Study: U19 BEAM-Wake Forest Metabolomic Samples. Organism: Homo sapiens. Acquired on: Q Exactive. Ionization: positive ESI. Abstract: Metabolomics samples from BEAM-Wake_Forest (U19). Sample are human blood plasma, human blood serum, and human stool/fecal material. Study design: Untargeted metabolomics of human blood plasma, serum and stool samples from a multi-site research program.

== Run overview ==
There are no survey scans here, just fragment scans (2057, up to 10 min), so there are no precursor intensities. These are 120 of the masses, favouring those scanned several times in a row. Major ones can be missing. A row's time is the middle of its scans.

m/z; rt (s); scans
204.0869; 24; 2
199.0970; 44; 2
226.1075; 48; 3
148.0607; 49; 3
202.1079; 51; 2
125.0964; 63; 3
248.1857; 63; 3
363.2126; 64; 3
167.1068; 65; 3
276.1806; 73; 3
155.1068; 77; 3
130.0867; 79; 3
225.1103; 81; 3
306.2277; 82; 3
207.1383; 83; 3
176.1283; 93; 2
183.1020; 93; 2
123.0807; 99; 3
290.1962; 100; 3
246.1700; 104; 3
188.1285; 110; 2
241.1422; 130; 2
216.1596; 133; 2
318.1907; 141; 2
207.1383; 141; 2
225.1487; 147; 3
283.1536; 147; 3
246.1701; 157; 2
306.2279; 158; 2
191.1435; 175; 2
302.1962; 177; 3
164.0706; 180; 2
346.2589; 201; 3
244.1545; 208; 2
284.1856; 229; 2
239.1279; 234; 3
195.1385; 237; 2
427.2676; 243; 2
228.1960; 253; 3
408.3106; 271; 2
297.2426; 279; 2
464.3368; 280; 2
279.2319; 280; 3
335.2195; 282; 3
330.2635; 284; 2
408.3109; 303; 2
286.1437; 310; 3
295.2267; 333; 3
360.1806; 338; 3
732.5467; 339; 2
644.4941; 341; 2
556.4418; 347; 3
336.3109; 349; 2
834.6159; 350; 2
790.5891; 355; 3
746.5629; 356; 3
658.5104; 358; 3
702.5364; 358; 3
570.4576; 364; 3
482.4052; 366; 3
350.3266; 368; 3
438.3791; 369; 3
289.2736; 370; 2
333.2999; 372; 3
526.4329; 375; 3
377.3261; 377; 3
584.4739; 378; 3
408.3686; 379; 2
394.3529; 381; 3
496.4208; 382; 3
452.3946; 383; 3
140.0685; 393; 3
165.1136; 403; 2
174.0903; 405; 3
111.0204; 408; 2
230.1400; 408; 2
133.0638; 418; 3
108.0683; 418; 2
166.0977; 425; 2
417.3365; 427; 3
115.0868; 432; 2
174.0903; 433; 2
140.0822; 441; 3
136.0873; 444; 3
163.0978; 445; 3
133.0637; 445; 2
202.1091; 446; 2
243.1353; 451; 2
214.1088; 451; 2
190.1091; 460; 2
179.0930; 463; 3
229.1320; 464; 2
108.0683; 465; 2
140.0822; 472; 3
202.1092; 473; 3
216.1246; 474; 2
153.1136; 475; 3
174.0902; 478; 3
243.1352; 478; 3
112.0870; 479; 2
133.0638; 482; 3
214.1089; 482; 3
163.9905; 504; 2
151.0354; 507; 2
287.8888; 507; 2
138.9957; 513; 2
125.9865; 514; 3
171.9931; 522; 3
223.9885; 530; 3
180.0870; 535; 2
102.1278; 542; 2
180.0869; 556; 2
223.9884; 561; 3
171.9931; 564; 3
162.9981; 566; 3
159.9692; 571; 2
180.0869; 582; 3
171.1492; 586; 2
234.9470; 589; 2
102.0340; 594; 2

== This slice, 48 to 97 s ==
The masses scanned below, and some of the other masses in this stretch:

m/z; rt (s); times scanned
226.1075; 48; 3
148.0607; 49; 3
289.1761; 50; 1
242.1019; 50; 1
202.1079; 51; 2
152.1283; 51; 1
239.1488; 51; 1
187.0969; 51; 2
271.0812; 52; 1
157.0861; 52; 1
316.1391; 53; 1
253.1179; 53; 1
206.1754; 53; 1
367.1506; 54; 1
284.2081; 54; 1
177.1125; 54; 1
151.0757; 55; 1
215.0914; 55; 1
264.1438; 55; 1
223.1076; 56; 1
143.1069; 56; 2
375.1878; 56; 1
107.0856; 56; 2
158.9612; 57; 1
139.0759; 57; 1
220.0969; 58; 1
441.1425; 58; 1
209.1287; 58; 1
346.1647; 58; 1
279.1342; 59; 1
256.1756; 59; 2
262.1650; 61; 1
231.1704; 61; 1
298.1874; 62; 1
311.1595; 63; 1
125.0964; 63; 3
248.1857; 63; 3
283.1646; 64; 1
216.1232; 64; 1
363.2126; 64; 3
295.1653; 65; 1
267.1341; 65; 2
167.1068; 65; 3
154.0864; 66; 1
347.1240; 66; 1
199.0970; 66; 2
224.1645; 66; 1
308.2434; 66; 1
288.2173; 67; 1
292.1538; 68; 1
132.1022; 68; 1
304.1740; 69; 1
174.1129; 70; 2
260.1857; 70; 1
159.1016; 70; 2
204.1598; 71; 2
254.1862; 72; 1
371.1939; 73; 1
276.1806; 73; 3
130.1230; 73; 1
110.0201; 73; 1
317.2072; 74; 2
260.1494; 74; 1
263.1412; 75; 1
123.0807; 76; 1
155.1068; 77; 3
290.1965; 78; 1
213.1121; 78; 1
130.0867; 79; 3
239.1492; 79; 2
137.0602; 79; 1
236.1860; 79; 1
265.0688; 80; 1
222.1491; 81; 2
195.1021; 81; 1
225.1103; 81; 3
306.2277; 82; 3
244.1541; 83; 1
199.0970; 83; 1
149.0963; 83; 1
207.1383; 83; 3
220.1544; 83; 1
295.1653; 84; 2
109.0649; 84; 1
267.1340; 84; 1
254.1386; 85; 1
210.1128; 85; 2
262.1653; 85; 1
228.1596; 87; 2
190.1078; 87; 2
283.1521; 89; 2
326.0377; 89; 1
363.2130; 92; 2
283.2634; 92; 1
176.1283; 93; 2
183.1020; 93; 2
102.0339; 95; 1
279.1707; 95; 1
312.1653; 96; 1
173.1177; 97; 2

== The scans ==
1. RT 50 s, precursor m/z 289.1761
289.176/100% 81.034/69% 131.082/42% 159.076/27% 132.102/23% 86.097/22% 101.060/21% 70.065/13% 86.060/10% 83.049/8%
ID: Precursor loses C8H13NO5 to 86.097. Ion formula probably C13H25N2O5+. This scan alone may not settle the call.

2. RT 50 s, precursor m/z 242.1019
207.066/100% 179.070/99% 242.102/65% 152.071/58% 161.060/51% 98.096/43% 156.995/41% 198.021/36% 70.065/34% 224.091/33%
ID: Fragment formulas: 207.066 C11H11O4+, 179.070 C10H11O3+. Ion formula C11H16NO5+; adduct and structure open.

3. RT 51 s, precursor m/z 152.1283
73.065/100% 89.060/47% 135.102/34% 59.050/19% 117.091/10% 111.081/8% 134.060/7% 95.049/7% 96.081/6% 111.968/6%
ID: Precursor loses NH3 to 135.102. Assigned product ions: 135.102 C6H15O3+, 117.091 C6H13O2+, 89.060 C4H9O2+, 73.065 C4H9O+, 59.050 C3H7O+. Tentatively 2-(2-Ethoxyethoxy)ethanol, CCOCCOCCO (C6H14O3, [M+NH4]+). Class: Organooxygen compounds.
Structure candidates for C6H14O3 [M+NH4]+, most likely first: 69% 2-(2-Ethoxyethoxy)ethanol, CCOCCOCCO | 31% not listed

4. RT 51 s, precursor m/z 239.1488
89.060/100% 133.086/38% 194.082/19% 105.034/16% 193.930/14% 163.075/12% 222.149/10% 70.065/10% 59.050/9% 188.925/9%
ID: Low-mass fragments fit 133.086 C6H13O3+, 89.060 C4H9O2+, 70.065 C4H8N+, 59.050 C3H7O+. Commonly read as 133.086 (polyethylene glycol unit), 89.060 (polyethylene glycol unit), though other structures fit. No formula scored well. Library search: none.

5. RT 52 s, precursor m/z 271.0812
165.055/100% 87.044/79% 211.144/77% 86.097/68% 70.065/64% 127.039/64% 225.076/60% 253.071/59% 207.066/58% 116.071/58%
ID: Precursor loses H2O to 253.071, CH2O2 to 225.076, CH2O2 + H2O to 207.066. Low-mass fragments fit 127.039 C6H7O3+, 116.071 C5H10NO2+, 87.044 C4H7O2+, 70.065 C4H8N+. Commonly read as 70.065 (proline immonium), though other structures fit. No formula scored well. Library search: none.

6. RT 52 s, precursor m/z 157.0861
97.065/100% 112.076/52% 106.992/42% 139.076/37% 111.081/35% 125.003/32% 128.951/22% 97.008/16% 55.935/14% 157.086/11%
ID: Precursor loses H2O to 139.076, CH2O2 to 111.081, C2H4O2 to 97.065. Fragments: 139.076 C8H11O2+, 111.081 C7H11O+, 97.065 C6H9O+. Ion C8H13O3+, likely [M+H]+ of C8H12O3; structure open. Some main peaks are unassigned, so the spectrum may be mixed.

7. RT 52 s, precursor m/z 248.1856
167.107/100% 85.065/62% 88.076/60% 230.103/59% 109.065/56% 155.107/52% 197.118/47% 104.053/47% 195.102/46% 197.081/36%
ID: Assigned ions: 167.107 C10H15O2+, 155.107 C9H15O2+, 109.065 C7H9O+, 85.065 C5H9O+. Ion formula probably C12H26NO4+.

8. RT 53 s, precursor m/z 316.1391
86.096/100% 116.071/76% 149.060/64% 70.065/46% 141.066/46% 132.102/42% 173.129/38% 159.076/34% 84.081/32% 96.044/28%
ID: Ion formula probably C14H22NO7+. This ion alone may not settle the call.

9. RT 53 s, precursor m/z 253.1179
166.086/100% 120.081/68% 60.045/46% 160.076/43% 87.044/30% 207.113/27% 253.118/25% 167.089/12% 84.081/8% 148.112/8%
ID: Fragments: 207.113 C11H15N2O2+, 166.086 C9H12NO2+, 120.081 C8H10N+, 60.045 C2H6NO+. Tentative: Ser-phe (C12H16N2O4, [M+H]+), NC(CO)C(=O)NC(Cc1ccccc1)C(=O)O, or a close isomer. Compound class: Carboxylic acids and derivatives.

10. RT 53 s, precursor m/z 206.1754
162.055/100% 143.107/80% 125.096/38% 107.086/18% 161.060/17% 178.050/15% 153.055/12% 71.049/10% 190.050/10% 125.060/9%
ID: Assigned ions: 143.107 C8H15O2+, 125.096 C8H13O+. Ion C10H24NO3+, likely [M+NH4]+ of C10H20O3; structure open.

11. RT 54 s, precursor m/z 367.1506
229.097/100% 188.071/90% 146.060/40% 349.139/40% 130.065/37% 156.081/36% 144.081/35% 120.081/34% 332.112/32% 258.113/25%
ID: Precursor loses H2O to 349.139. Fragments: 349.139 C17H21N2O6+, 229.097 C13H13N2O2+, 188.071 C11H10NO2+, 146.060 C9H8NO+. Likely 1-beta-D-Glucopyranosyl-L-tryptophan, NC(Cc1cn(C2OC(CO)C(O)C(O)C2O)c2ccccc12)C(=O)O or a close isomer (C17H22N2O7, [M+H]+).

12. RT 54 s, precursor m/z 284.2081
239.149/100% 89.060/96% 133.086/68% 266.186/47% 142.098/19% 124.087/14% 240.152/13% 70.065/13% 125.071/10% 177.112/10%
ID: Ion formula probably C12H30NO6+.

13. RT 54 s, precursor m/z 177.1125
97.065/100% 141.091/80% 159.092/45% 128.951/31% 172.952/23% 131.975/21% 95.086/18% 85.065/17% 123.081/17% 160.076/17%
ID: Precursor loses 2 H2O to 141.091, 3 H2O to 123.081. Assigned product ions: 141.091 C8H13O2+, 97.065 C6H9O+, 95.086 C7H11+. Ion formula probably C8H17O4+.

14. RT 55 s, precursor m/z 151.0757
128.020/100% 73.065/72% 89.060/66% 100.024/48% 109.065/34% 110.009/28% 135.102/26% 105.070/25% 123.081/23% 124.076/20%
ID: Precursor loses CO to 123.081, C2H2O to 109.065, CH2O2 to 105.070. Fragment formulas: 123.081 C8H11O+, 109.065 C7H9O+, 105.070 C8H9+. Ion C9H11O2+, likely [M+H]+ of C9H10O2; structure open.

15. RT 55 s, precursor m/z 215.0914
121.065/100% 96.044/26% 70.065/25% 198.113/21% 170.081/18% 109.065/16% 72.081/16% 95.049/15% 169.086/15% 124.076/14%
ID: Precursor loses CH2O2 to 169.086. Low-mass fragments fit 170.081 C8H12NO3+, 121.065 C8H9O+, 109.065 C7H9O+, 96.044 C5H6NO+, 70.065 C4H8N+. Commonly read as 70.065 (proline immonium), though other structures fit. No formula scored well. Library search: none.

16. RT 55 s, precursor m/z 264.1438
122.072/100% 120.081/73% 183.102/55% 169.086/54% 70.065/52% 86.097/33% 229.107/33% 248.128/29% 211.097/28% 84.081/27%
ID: Precursor loses H2O + NH3 to 229.107, C6H12O6 to 84.081. Ion formula probably C11H22NO6+. This ion alone may not settle the call.

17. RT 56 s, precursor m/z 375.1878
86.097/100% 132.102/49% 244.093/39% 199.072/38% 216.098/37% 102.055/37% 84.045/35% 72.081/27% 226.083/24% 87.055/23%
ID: Assigned product ions: 244.093 C9H14N3O5+, 216.098 C8H14N3O4+, 199.072 C8H11N2O4+, 132.102 C6H14NO2+, 102.055 C4H8NO2+, 86.097 C5H12N+. Ion formula probably C15H27N4O7+.
Structure candidates for C15H26N4O7 [M+H]+, most likely first: 12% Asn-Glu-Ile, CCC(C)C(NC(=O)C(CCC(=O)O)NC(=O)C(N)CC(N)=O)C(=O)O | 8% Glu-Asn-Leu, CC(C)CC(NC(=O)C(CC(N)=O)NC(=O)C(N)CCC(=O)O)C(=O)O | 5% Glu-Asn-Ile, CCC(C)C(NC(=O)C(CC(N)=O)NC(=O)C(N)CCC(=O)O)C(=O)O | 5% Gln-Asp-Ile, CCC(C)C(NC(=O)C(CC(=O)O)NC(=O)C(N)CCC(N)=O)C(=O)O | 4% CCC(C)C(NC(=O)C(CCC(=O)O)NC(=O)CNC(=O)CN)C(=O)O (in silico) | 66% not listed

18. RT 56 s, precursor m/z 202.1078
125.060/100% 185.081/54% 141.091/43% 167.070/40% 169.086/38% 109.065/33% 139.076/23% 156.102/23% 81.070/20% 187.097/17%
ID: Peaks explained: 185.081 C9H13O4+, 125.060 C7H9O2+. Ion formula C9H16NO4+; adduct and structure open.

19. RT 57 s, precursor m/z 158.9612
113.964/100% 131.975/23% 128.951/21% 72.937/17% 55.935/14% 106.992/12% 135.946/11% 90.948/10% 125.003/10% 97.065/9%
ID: Likely inorganic or metal-containing ion.

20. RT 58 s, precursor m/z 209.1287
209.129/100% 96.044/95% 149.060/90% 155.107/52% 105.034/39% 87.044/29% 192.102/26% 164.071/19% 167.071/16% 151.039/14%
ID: Peaks explained: 192.102 C11H14NO2+, 155.107 C9H15O2+, 149.060 C9H9O2+, 105.034 C7H5O+, 96.044 C5H6NO+, 87.044 C4H7O2+. Ion formula C11H17N2O2+; adduct and structure open.

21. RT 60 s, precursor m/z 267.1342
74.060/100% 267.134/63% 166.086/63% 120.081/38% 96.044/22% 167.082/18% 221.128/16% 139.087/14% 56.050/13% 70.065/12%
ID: Fragments: 166.086 C9H12NO2+, 120.081 C8H10N+, 74.060 C3H8NO+. Tentative: H-Thr-Phe-OH (C13H18N2O4, [M+H]+), CC(O)C(N)C(=O)NC(Cc1ccccc1)C(=O)O, or a close isomer.

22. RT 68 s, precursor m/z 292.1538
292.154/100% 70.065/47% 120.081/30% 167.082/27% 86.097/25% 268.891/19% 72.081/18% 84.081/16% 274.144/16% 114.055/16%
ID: Precursor loses H2O to 274.144. Fragment formulas: 274.144 C16H20NO3+, 120.081 C8H10N+, 86.097 C5H12N+, 84.081 C5H10N+, 72.081 C4H10N+, 70.065 C4H8N+. Ion formula probably C16H22NO4+.

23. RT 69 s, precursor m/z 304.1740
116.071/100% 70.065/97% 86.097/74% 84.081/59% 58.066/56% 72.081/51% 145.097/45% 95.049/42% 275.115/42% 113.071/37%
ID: Low-mass fragments fit 116.071 C5H10NO2+, 86.097 C5H12N+, 84.081 C5H10N+, 70.065 C4H8N+, 58.066 C3H8N+. Commonly read as 86.097 (leucine or isoleucine immonium), 84.081 (lysine or pipecolate immonium), 70.065 (proline immonium), though other structures fit. No formula scored well. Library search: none.

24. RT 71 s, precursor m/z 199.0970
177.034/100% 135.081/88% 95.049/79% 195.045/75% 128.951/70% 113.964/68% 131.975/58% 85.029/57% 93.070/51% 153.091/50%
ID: Precursor loses CH2O2 to 153.091, CH2O2 + H2O to 135.081. Low-mass fragments fit 135.081 C9H11O+, 95.049 C6H7O+, 93.070 C7H9+, 85.029 C4H5O2+. No formula scored well. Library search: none.

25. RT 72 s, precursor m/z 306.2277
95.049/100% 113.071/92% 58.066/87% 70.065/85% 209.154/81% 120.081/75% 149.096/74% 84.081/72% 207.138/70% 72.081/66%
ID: Fragment formulas: 209.154 C13H21O2+, 95.049 C6H7O+, 70.065 C4H8N+, 58.066 C3H8N+. Ion formula probably C15H32NO5+.

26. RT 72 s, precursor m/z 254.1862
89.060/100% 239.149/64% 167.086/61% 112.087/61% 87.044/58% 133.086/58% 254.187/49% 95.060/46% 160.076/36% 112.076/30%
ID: Ion C13H24N3O2+, likely [M+H]+ of C13H23N3O2; structure open. This scan alone may not settle the call.

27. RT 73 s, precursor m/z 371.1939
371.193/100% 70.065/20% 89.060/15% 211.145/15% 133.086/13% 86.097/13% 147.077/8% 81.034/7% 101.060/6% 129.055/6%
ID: Ion formula probably C16H27N4O6+. This scan alone may not settle the call.

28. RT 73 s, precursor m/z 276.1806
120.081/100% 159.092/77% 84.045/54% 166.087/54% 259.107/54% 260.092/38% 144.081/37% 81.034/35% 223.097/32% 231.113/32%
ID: A weak lead: CAR 6:0;O, C13H25NO5, [M+H]+. This scan alone may not settle the call.

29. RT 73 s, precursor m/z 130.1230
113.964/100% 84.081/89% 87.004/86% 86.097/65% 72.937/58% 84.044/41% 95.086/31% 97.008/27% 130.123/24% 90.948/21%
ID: Precursor loses H2O + NH3 to 95.086, C2H6O to 84.081. Assigned ions: 95.086 C7H11+, 86.097 C5H12N+, 84.081 C5H10N+. Ion formula probably C7H16NO+. Some main peaks are unassigned, so the spectrum may be mixed.

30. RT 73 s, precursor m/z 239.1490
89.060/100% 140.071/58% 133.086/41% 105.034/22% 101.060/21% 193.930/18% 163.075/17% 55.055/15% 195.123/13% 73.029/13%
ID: Assigned product ions: 133.086 C6H13O3+, 105.034 C7H5O+, 89.060 C4H9O2+. Ion C10H23O6+, likely [M+H]+ of C10H22O6; structure open.
Structure candidates for C10H22O6 [M+H]+, most likely first: 42% pentaethylene glycol, OCCOCCOCCOCCOCCO | 5% 1,2,5,6-tetramethoxyhexane-3,4-diol, COCC(OC)C(O)C(O)C(COC)OC | 53% not listed

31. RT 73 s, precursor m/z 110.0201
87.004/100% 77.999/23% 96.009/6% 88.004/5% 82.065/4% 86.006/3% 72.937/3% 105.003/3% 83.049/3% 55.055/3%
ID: Likely inorganic or metal-containing ion. This scan alone may not settle the call.

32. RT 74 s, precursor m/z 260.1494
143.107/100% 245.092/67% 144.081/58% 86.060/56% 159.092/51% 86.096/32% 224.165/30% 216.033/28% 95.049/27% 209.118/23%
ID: Fragment formulas: 144.081 C10H10N+, 143.107 C8H15O2+, 86.096 C5H12N+, 86.060 C4H8NO+. Ion formula probably C12H22NO5+.

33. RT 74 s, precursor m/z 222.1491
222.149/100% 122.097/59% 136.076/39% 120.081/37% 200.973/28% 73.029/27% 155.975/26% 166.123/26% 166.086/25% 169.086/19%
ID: Precursor loses C4H8 to 166.086. Peaks explained: 166.123 C10H16NO+, 166.086 C9H12NO2+, 136.076 C8H10NO+, 122.097 C8H12N+, 120.081 C8H10N+, 73.029 C3H5O2+. Ion formula probably C13H20NO2+.

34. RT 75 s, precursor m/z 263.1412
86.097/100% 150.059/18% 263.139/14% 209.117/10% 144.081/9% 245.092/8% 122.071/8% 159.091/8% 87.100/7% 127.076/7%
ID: Fragments: 150.059 C5H12NO2S+, 144.081 C10H10N+, 86.097 C5H12N+. Tentatively Leu-met, CSCCC(NC(=O)C(N)CC(C)C)C(=O)O or a related isomer (C11H22N2O3S, [M+H]+). Class: Carboxylic acids and derivatives.
Structure candidates for C11H22N2O3S [M+H]+, most likely first: 36% Leu-met, CSCCC(NC(=O)C(N)CC(C)C)C(=O)O | 6% H-Ile-Met-OH, CCC(C)C(N)C(=O)NC(CCSC)C(=O)O | 58% not listed

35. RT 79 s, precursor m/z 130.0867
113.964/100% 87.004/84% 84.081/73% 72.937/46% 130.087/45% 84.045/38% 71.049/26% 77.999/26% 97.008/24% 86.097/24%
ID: Precursor loses CO2 to 86.097, CH2O2 to 84.081, C2H6O to 84.045. Assigned product ions: 84.081 C5H10N+, 84.045 C4H6NO+, 71.049 C4H7O+. Ion C6H12NO2+, likely [M+H]+ of C6H11NO2; structure open. Some main peaks are unassigned, so the spectrum may be mixed.

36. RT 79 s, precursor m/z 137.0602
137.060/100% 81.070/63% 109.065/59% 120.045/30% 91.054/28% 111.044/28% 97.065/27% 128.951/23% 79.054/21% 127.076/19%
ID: Precursor loses CO to 109.065, CH2O2 to 91.054. Low-mass fragments fit 111.044 C6H7O2+, 109.065 C7H9O+, 97.065 C6H9O+, 91.054 C7H7+, 81.070 C6H9+. Commonly read as 91.054 (benzyl or tropylium), though other structures fit. No formula scored well. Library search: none.

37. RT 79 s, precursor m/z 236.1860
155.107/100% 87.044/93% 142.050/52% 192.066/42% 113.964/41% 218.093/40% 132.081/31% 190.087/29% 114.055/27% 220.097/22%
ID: Ion formula probably C11H26NO4+. This scan alone may not settle the call.

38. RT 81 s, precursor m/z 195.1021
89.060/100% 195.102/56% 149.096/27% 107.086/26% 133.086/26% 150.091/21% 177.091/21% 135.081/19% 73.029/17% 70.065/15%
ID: Precursor loses H2O to 177.091, CH2O2 to 149.096, C2H4O2 to 135.081. Low-mass fragments fit 150.091 C9H12NO+, 149.096 C10H13O+, 135.081 C9H11O+, 107.086 C8H11+, 89.060 C4H9O2+. Commonly read as 89.060 (polyethylene glycol unit), though other structures fit. No formula scored well. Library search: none.

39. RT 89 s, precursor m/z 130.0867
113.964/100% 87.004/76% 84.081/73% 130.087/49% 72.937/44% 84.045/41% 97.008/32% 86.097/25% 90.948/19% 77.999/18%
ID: Precursor loses CO2 to 86.097, CH2O2 to 84.081, C2H6O to 84.045. Peaks explained: 86.097 C5H12N+, 84.081 C5H10N+, 84.045 C4H6NO+. Ion C6H12NO2+, likely [M+H]+ of C6H11NO2; structure open. Some main peaks are unassigned, so the spectrum may be mixed.

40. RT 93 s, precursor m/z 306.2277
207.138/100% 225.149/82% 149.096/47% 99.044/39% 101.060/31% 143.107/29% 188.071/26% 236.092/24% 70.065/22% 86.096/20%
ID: Peaks explained: 225.149 C13H21O3+, 207.138 C13H19O2+. Ion formula probably C15H32NO5+.

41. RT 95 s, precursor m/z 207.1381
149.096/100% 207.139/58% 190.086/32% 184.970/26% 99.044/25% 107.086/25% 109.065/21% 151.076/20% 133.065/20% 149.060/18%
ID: Precursor loses C4H8 to 151.076. Assigned ions: 151.076 C9H11O2+, 149.096 C10H13O+, 133.065 C9H9O+, 109.065 C7H9O+, 107.086 C8H11+, 99.044 C5H7O2+. Ion C13H19O2+, likely [M+H]+ of C13H18O2; structure open.

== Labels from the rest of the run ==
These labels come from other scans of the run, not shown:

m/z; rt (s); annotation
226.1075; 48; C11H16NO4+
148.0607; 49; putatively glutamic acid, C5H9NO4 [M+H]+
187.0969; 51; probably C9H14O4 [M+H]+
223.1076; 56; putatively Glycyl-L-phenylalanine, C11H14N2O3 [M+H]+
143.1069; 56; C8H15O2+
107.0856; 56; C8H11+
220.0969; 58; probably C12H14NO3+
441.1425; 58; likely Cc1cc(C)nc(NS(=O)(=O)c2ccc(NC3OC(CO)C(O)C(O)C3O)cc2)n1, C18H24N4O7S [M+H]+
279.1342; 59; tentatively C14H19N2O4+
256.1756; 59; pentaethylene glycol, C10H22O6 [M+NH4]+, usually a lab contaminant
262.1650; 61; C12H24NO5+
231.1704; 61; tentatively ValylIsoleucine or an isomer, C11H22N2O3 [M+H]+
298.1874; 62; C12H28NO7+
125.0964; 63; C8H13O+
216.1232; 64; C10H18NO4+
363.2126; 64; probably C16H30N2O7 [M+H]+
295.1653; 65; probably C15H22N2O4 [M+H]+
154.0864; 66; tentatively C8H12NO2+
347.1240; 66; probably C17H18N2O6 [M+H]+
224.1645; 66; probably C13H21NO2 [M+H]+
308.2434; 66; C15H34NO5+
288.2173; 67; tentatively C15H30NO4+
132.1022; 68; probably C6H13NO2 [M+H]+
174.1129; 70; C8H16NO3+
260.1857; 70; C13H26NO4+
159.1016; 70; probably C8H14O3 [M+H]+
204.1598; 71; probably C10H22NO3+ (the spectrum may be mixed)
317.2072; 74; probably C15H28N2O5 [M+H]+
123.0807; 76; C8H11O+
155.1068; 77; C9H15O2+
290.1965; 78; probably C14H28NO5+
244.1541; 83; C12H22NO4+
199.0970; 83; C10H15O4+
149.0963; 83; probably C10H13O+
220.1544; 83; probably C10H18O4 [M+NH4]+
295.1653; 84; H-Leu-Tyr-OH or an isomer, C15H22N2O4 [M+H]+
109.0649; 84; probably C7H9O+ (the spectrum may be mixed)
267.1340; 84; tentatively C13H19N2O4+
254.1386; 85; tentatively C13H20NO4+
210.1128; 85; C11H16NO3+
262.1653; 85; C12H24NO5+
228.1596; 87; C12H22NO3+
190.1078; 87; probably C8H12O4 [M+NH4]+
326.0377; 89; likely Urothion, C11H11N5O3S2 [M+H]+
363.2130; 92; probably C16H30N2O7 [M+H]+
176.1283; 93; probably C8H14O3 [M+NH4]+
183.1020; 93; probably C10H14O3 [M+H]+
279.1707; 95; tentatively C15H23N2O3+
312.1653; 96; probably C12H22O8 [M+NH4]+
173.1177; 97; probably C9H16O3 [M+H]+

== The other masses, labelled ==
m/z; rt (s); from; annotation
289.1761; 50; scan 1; tentatively C13H25N2O5+
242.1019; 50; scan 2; C11H16NO5+
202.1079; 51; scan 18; C9H16NO4+
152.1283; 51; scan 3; tentatively 2-(2-Ethoxyethoxy)ethanol, C6H14O3 [M+NH4]+, usually a lab contaminant
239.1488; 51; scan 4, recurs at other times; unknown (perhaps background, or a peak's tail)
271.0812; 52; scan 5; unknown
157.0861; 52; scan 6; probably C8H12O3 [M+H]+ (the spectrum may be mixed)
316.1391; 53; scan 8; tentatively C14H22NO7+
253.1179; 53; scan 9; tentatively Ser-phe or an isomer, C12H16N2O4 [M+H]+
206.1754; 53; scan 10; probably C10H20O3 [M+NH4]+
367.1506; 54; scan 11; likely 1-beta-D-Glucopyranosyl-L-tryptophan or an isomer, C17H22N2O7 [M+H]+
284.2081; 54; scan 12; tentatively C12H30NO6+
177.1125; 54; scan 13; tentatively C8H17O4+
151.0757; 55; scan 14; probably C9H10O2 [M+H]+
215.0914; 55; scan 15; unknown
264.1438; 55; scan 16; tentatively C11H22NO6+
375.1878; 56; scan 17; tentatively C15H27N4O7+
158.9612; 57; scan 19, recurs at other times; probably an inorganic or metal-containing ion (perhaps background, or a peak's tail)
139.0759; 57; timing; probably [M+H-H2O]+ of the molecule that gives 157.0861 (C8H12O3)
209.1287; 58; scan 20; C11H17N2O2+
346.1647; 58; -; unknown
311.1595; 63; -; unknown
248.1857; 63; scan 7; tentatively C12H26NO4+
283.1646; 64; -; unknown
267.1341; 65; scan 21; tentatively H-Thr-Phe-OH or an isomer, C13H18N2O4 [M+H]+
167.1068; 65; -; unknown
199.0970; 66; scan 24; unknown
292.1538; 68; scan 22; tentatively C16H22NO4+
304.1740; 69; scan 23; unknown
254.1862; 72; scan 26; probably C13H23N3O2 [M+H]+
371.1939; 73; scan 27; tentatively C16H27N4O6+
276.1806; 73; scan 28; tentatively CAR 6:0;O, C13H25NO5 [M+H]+
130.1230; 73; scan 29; tentatively C7H16NO+ (the spectrum may be mixed)
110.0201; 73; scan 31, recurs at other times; probably an inorganic or metal-containing ion (perhaps background, or a peak's tail)
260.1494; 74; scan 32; tentatively C12H22NO5+
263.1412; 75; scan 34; tentatively Leu-met or an isomer, C11H22N2O3S [M+H]+
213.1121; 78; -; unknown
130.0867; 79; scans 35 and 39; probably C6H11NO2 [M+H]+ (the spectrum may be mixed)
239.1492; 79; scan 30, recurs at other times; probably C10H22O6 [M+H]+ (perhaps background, or a peak's tail)
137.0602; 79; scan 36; unknown
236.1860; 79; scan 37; tentatively C11H26NO4+
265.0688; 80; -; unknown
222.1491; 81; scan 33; tentatively C13H20NO2+
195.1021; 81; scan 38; unknown
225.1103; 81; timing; probably [M+Na]+ of the molecule that gives 220.1544 (C10H18O4)
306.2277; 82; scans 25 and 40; tentatively C15H32NO5+
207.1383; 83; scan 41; probably C13H18O2 [M+H]+
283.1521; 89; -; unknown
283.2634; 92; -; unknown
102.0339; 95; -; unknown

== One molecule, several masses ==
- At 52 s, 2 masses probably come from one molecule, C8H12O3: 157.0861 [M+H]+ and 139.0759 [M+H-H2O]+.
- At 83 s, 2 masses probably come from one molecule, C10H18O4: 220.1544 [M+NH4]+ and 225.1103 [M+Na]+.